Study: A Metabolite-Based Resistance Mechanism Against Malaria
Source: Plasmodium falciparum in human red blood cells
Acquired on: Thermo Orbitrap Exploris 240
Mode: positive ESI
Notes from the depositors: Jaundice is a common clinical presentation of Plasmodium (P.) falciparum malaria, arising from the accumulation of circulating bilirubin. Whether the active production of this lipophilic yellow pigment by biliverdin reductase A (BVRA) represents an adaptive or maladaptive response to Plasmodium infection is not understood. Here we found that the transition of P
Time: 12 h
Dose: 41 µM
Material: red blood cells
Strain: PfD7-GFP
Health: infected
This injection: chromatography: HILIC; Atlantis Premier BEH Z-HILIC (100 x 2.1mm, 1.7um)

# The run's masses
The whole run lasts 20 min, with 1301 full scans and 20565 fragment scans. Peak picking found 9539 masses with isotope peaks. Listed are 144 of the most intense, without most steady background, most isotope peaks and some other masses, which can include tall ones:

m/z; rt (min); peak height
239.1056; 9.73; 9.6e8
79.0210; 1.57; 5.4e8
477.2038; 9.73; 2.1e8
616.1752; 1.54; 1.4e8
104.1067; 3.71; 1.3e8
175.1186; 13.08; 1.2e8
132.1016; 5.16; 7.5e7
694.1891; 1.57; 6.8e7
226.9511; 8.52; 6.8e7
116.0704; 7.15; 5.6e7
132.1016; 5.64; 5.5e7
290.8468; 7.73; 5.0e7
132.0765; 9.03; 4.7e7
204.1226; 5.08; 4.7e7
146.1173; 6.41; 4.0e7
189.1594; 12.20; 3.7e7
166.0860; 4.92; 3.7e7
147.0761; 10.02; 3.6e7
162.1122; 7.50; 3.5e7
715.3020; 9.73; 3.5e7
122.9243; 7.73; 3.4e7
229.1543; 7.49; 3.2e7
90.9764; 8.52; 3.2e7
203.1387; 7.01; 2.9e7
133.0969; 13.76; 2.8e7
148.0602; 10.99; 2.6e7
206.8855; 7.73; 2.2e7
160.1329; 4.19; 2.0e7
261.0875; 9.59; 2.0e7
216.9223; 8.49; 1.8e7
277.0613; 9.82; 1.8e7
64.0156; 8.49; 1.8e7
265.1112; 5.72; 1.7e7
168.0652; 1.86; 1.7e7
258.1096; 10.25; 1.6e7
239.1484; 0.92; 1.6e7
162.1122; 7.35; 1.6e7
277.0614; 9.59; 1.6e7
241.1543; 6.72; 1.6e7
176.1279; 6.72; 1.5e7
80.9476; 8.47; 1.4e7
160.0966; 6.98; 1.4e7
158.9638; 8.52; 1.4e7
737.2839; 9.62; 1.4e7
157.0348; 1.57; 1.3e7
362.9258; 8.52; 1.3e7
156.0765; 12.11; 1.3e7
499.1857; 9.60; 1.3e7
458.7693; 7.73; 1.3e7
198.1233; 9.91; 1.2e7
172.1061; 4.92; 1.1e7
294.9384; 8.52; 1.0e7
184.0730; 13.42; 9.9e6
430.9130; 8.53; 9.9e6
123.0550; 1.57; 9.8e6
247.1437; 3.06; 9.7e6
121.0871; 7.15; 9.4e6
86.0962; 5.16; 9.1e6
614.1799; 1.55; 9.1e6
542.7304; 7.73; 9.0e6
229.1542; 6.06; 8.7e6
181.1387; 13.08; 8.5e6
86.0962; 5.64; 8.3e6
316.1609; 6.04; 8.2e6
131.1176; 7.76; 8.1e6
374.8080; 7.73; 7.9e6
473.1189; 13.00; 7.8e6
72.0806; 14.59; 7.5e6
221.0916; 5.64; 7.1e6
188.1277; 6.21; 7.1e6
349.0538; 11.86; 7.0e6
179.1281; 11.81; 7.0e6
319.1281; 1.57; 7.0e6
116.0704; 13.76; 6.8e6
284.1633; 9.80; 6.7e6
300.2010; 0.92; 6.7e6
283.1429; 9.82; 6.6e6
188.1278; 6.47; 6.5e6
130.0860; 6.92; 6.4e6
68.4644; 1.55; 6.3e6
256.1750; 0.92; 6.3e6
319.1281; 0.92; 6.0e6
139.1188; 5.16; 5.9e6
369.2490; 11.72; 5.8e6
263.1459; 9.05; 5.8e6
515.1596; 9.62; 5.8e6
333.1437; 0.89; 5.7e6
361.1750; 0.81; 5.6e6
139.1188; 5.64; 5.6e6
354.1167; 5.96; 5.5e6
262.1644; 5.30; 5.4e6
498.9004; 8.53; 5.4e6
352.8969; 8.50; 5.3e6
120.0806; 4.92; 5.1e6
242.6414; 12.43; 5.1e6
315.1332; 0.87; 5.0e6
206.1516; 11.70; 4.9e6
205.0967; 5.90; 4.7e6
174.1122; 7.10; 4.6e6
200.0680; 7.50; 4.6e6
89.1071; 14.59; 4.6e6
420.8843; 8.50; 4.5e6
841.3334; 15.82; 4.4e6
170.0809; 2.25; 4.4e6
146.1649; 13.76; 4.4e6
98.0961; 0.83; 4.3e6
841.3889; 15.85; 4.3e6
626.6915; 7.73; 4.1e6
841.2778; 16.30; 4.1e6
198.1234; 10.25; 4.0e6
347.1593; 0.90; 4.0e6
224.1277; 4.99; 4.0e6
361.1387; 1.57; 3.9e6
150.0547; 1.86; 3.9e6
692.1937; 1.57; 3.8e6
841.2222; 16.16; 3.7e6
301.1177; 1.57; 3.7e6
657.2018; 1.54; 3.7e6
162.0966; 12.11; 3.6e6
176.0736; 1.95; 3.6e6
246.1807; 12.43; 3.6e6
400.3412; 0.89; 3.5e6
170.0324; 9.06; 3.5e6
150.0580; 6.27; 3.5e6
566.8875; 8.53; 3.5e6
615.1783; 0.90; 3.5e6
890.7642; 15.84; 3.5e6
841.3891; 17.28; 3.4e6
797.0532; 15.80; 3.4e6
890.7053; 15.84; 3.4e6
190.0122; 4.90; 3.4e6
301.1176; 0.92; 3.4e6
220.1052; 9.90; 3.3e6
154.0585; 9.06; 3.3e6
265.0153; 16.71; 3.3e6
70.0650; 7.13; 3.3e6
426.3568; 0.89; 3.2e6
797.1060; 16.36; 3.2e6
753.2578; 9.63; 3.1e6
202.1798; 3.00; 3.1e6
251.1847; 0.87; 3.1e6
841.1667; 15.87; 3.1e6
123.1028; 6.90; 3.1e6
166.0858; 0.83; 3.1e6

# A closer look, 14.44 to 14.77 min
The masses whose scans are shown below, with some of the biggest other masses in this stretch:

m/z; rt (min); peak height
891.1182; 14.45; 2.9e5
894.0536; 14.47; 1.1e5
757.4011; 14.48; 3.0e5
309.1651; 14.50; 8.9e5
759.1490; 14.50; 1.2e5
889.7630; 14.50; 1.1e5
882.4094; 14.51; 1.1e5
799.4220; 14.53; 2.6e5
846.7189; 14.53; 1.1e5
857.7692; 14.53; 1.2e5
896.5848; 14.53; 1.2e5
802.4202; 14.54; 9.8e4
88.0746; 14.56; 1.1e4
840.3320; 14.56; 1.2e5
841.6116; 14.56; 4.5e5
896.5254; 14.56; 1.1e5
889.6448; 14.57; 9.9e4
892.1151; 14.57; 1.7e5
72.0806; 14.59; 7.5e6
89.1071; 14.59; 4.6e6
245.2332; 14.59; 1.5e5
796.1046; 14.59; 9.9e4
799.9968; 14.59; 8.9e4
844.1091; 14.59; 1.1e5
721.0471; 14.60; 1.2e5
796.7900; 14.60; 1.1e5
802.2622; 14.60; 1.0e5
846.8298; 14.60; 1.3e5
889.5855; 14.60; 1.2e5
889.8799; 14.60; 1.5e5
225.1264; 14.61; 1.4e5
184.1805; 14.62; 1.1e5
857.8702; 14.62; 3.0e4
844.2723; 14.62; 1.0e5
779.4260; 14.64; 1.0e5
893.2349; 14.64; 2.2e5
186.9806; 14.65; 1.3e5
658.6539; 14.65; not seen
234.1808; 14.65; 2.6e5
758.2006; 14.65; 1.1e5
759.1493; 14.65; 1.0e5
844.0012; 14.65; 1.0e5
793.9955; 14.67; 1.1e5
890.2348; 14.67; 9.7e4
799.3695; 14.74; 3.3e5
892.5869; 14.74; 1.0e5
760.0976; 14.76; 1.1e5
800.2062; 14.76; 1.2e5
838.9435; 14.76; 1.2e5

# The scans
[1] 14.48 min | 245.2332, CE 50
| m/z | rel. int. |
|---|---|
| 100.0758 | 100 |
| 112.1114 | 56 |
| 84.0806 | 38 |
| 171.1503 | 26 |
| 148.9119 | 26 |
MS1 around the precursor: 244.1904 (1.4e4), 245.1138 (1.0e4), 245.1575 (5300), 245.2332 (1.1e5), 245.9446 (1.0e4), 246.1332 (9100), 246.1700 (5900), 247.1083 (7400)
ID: Ion C12H29N4O+, likely [M+H]+ of C12H28N4O; structure open. Confidence 0.83.

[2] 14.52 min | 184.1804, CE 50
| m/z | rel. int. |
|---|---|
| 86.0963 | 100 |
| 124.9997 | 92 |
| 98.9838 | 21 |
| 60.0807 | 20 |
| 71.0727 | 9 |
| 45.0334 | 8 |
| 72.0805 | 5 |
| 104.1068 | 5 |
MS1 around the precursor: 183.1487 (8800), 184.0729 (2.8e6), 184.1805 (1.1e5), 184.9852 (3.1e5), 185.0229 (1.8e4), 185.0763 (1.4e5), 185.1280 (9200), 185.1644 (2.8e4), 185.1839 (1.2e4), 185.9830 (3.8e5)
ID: Best ion formula, uncertain: C10H22N3+. Confidence 0.84. The spectrum may be mixed.

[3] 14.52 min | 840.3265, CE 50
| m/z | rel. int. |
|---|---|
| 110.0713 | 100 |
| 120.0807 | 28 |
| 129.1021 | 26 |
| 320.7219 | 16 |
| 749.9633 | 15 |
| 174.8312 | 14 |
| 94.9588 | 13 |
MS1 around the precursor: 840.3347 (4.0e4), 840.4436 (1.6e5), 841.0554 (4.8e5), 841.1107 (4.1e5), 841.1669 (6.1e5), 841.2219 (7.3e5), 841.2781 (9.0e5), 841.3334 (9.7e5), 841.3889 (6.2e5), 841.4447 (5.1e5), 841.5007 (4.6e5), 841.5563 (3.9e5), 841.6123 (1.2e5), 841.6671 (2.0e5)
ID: Fragments with one fitting formula: 129.1021 C6H13N2O+, 120.0807 C8H10N+, 110.0713 C5H8N3+. Often a marker: 120.0807 (phenylalanine immonium), 110.0713 (histidine immonium); isomers are possible. The spectrum may be mixed.

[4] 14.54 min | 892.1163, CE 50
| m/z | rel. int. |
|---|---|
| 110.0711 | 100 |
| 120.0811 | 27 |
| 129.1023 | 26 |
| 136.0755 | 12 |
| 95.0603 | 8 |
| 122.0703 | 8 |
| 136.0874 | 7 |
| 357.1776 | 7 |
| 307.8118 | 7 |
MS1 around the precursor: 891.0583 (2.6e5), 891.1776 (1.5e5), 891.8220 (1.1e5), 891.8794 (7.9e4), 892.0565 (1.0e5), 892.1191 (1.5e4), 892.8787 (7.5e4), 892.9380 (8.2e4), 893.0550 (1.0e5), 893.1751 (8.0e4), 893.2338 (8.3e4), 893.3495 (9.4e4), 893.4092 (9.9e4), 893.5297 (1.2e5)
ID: Fragments with one fitting formula: 136.0755 C8H10NO+, 129.1023 C6H13N2O+, 120.0811 C8H10N+, 110.0711 C5H8N3+, 95.0603 C5H7N2+. Often a marker: 120.0811 (phenylalanine immonium), 110.0711 (histidine immonium); isomers are possible. The spectrum may be mixed.

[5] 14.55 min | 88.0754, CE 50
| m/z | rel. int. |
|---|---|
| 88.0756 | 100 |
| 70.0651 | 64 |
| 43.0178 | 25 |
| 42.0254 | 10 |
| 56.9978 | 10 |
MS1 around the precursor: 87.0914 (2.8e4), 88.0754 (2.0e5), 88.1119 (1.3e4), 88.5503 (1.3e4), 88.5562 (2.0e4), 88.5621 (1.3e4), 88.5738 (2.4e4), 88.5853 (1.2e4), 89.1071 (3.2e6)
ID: Ion C4H10NO+, likely [M+H]+ of C4H9NO; structure open. Confidence 0.83.
Possible structures for C4H9NO [M+H]+ (probability): 2-(1-Aziridinyl)ethanol, OCCN1CC1 0.32; 3-aminobut-3-en-2-ol, C=C(N)C(C)O 0.04; (1-methylaziridin-2-yl)methanol, CN1CC1CO 0.03; none of these 0.61

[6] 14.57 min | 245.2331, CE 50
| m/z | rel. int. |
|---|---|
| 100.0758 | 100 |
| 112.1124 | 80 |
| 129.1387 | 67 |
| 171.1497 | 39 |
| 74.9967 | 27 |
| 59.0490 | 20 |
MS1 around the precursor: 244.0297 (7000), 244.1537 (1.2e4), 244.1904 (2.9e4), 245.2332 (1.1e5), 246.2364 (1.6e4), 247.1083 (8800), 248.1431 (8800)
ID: C12H28N4O, seen as [M+H]+; assigned to N1-acetylspermine, CC(=O)NCCCNCCCCNCCCN. Confidence 0.91.
Possible structures for C12H28N4O [M+H]+ (probability): N1-acetylspermine, CC(=O)NCCCNCCCCNCCCN 0.91; none of these 0.09

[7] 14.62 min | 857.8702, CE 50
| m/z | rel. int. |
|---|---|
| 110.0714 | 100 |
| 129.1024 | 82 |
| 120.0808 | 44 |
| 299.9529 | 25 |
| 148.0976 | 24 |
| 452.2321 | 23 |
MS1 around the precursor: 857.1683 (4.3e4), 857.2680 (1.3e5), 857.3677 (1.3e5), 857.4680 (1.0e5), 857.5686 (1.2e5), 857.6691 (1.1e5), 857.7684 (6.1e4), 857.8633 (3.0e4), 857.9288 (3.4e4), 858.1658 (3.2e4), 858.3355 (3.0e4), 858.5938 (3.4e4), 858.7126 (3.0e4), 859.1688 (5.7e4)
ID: Fragments with one fitting formula: 129.1024 C6H13N2O+, 120.0808 C8H10N+, 110.0714 C5H8N3+. Often a marker: 120.0808 (phenylalanine immonium), 110.0714 (histidine immonium); isomers are possible. The spectrum may be mixed.

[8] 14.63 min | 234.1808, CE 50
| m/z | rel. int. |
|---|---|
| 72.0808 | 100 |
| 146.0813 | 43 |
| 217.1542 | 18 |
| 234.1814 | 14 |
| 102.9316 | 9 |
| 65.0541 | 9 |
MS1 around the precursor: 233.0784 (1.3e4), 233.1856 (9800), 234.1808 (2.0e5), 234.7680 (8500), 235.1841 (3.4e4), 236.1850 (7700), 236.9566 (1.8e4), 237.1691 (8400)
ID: Fragment formulas: 217.1542 C10H21N2O3+, 146.0813 C6H12NO3+, 72.0808 C4H10N+. Ion C10H24N3O3+, likely [M+H]+ of C10H23N3O3; structure open. Confidence 0.97.
Possible structures for C10H23N3O3 [M+H]+ (probability): NCCCCNCCCNC(=O)C(O)CO (in silico) 0.17; NCCCNCCCCNC(=O)C(O)CO (in silico) 0.05; none of these 0.78

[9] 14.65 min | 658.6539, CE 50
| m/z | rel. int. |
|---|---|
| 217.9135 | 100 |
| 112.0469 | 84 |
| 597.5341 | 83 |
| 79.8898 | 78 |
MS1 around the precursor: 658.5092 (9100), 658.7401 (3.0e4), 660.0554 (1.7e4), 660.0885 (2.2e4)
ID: Likely inorganic or metal-containing ion. Confidence 0.65.

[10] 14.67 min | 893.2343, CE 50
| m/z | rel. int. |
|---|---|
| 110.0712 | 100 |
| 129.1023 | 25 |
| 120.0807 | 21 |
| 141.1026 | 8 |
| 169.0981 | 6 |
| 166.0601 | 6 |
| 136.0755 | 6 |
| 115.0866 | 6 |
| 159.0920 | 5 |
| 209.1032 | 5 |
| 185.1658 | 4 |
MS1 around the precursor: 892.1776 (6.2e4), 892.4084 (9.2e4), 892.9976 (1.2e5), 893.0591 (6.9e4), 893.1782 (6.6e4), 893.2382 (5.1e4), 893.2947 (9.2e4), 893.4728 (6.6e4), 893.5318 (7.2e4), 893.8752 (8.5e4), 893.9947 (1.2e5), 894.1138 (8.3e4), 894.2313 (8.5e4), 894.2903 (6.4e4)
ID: Fragments with one fitting formula: 141.1026 C7H13N2O+, 136.0755 C8H10NO+, 129.1023 C6H13N2O+, 120.0807 C8H10N+, 110.0712 C5H8N3+. Often a marker: 120.0807 (phenylalanine immonium), 110.0712 (histidine immonium); isomers are possible. The spectrum may be mixed.

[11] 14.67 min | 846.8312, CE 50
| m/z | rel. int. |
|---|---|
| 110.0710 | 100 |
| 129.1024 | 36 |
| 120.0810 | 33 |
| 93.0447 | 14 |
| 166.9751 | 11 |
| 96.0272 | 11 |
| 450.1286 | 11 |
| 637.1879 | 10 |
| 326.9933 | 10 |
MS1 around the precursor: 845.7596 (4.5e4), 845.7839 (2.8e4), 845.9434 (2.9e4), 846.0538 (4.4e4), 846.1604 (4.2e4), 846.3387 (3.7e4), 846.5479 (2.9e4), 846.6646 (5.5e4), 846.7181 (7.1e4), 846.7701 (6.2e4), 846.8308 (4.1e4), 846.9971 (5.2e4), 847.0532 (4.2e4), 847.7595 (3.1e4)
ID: Fragments with one fitting formula: 129.1024 C6H13N2O+, 120.0810 C8H10N+, 110.0710 C5H8N3+, 93.0447 C5H5N2+. Often a marker: 120.0810 (phenylalanine immonium), 110.0710 (histidine immonium); isomers are possible. The spectrum may be mixed.

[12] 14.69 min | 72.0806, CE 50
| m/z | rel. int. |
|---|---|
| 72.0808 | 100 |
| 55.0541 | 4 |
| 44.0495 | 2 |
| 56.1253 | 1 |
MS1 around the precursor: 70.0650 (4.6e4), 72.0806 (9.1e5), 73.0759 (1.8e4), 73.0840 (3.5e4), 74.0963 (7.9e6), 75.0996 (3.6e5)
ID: Ion C4H10N+, likely [M+H]+ of C4H9N; structure open. Confidence 0.88.
Possible structures (probability): Pyrrolidine, C1CCNC1 as [M+H]+ 0.22; 1-aminobutan-2-ol, CCC(O)CN as [M+H-H2O]+ 0.03; none of these 0.75

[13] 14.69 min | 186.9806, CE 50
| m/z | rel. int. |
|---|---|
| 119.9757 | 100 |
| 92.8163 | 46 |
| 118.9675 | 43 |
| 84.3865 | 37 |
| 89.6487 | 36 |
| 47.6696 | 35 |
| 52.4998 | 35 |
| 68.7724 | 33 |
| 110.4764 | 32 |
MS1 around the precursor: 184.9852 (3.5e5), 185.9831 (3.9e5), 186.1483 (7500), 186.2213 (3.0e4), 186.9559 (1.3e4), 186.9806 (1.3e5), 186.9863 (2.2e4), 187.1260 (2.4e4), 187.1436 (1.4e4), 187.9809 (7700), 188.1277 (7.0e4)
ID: Likely inorganic or metal-containing ion. This scan alone may not settle the call. Confidence 0.78.

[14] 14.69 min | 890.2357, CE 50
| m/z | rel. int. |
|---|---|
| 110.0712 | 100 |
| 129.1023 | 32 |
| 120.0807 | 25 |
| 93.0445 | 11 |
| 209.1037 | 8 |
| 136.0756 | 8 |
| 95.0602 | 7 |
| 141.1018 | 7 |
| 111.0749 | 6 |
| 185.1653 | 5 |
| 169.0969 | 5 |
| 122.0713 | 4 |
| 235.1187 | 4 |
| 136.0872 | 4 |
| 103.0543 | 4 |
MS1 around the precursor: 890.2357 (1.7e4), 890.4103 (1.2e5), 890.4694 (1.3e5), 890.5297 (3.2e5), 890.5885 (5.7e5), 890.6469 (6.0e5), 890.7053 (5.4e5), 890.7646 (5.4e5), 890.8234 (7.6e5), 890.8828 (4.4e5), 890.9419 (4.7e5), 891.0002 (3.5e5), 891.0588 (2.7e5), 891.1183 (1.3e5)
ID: Fragments with one fitting formula: 136.0756 C8H10NO+, 129.1023 C6H13N2O+, 120.0807 C8H10N+, 110.0712 C5H8N3+, 93.0445 C5H5N2+. Often a marker: 120.0807 (phenylalanine immonium), 110.0712 (histidine immonium); isomers are possible. The spectrum may be mixed.

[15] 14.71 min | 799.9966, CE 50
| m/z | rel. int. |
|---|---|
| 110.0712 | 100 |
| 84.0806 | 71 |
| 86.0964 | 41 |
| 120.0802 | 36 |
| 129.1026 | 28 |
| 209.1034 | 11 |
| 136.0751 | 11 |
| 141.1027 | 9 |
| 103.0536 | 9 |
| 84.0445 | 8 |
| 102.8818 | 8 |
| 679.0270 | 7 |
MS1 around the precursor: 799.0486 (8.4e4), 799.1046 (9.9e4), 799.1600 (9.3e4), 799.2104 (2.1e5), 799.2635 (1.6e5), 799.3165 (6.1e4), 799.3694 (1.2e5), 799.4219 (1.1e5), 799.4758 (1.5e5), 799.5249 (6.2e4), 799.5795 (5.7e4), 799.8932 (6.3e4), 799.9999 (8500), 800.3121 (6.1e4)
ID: Fragments with one fitting formula: 136.0751 C8H10NO+, 120.0802 C8H10N+, 110.0712 C5H8N3+, 86.0964 C5H12N+, 84.0806 C5H10N+. Often a marker: 120.0802 (phenylalanine immonium), 110.0712 (histidine immonium), 86.0964 (leucine or isoleucine immonium); isomers are possible. The spectrum may be mixed.

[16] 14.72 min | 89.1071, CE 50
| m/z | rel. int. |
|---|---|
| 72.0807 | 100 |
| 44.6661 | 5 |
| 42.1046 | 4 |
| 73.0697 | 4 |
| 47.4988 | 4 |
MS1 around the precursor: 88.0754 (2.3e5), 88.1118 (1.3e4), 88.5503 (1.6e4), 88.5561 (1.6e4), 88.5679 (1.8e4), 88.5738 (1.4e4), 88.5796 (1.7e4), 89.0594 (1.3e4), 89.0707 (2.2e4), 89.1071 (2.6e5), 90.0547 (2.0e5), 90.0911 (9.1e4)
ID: Ion C4H13N2+, likely [M+H]+ of C4H12N2; structure open. This scan alone may not settle the call. Confidence 0.83.
Possible structures for C4H12N2 [M+H]+ (probability): Putrescine, NCCCCN 0.33; 1,1-Dimethylethylenediamine, CN(C)CCN 0.04; N-Ethylethylenediamine, CCNCCN 0.04; none of these 0.59

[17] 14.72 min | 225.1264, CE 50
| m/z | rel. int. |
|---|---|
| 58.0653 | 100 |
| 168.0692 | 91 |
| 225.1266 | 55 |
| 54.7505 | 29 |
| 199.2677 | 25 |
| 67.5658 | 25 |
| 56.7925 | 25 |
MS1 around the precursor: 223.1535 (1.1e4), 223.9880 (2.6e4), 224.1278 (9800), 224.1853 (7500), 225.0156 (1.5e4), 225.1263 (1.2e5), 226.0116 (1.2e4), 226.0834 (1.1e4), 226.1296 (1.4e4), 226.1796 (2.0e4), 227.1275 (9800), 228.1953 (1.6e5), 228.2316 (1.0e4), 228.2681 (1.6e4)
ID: Fragment formulas: 168.0692 C5H14NO3S+, 58.0653 C3H8N+. The ion is C8H21N2O3S+. Confidence 0.99.

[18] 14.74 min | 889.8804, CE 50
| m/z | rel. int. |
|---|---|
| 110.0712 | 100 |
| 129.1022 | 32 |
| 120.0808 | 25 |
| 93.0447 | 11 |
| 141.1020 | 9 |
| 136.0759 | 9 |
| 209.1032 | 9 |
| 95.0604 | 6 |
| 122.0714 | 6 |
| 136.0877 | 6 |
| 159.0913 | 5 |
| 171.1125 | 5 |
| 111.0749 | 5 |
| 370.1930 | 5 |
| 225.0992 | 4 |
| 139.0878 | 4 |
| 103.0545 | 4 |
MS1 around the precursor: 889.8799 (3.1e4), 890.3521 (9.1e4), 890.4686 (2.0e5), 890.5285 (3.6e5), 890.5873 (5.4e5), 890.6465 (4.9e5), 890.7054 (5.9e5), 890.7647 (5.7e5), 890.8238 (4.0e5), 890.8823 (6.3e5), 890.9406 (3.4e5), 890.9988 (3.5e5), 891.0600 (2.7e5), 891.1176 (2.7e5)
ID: Fragments with one fitting formula: 141.1020 C7H13N2O+, 129.1022 C6H13N2O+, 120.0808 C8H10N+, 110.0712 C5H8N3+, 93.0447 C5H5N2+. Often a marker: 120.0808 (phenylalanine immonium), 110.0712 (histidine immonium); isomers are possible. The spectrum may be mixed.

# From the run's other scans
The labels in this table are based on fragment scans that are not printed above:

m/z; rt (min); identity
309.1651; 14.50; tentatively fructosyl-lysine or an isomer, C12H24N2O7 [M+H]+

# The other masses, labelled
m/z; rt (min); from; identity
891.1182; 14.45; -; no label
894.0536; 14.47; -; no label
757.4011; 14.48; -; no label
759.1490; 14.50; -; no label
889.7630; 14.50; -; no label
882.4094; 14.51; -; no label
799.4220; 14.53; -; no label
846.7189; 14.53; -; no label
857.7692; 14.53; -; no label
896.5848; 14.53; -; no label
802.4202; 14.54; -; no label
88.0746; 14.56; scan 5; probably C4H9NO [M+H]+
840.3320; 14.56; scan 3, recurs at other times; no label (perhaps background, or a peak's tail)
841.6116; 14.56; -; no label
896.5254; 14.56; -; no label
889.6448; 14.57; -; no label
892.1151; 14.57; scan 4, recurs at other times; no label (perhaps background, or a peak's tail)
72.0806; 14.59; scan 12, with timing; probably [M+H-NH3]+ of the molecule that gives 89.1071 (C4H12N2)
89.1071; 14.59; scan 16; probably C4H12N2 [M+H]+
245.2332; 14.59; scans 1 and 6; N1-acetylspermine, C12H28N4O [M+H]+
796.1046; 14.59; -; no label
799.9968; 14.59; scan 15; no label
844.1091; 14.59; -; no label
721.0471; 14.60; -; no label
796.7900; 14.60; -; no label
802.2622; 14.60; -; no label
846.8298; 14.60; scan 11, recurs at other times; no label (perhaps background, or a peak's tail)
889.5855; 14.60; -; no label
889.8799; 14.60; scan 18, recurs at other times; no label (perhaps background, or a peak's tail)
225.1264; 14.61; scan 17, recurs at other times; C8H21N2O3S+ (perhaps background, or a peak's tail)
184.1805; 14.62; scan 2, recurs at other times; tentatively C10H22N3+ (the spectrum may be mixed) (perhaps background, or a peak's tail)
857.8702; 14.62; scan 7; no label
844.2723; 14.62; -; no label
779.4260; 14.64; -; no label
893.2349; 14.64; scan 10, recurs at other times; no label (perhaps background, or a peak's tail)
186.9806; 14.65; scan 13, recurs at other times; probably an inorganic or metal-containing ion (perhaps background, or a peak's tail)
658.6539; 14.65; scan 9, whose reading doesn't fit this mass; no label
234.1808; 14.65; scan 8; probably C10H23N3O3 [M+H]+
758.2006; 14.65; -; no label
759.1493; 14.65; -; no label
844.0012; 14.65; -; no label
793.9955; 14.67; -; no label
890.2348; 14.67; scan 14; no label
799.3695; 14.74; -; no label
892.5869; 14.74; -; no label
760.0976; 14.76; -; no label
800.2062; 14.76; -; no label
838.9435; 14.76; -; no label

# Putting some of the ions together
- At 14.59 min, 2 masses probably come from one molecule, C4H12N2: 89.1071 [M+H]+ and 72.0806 [M+H-NH3]+.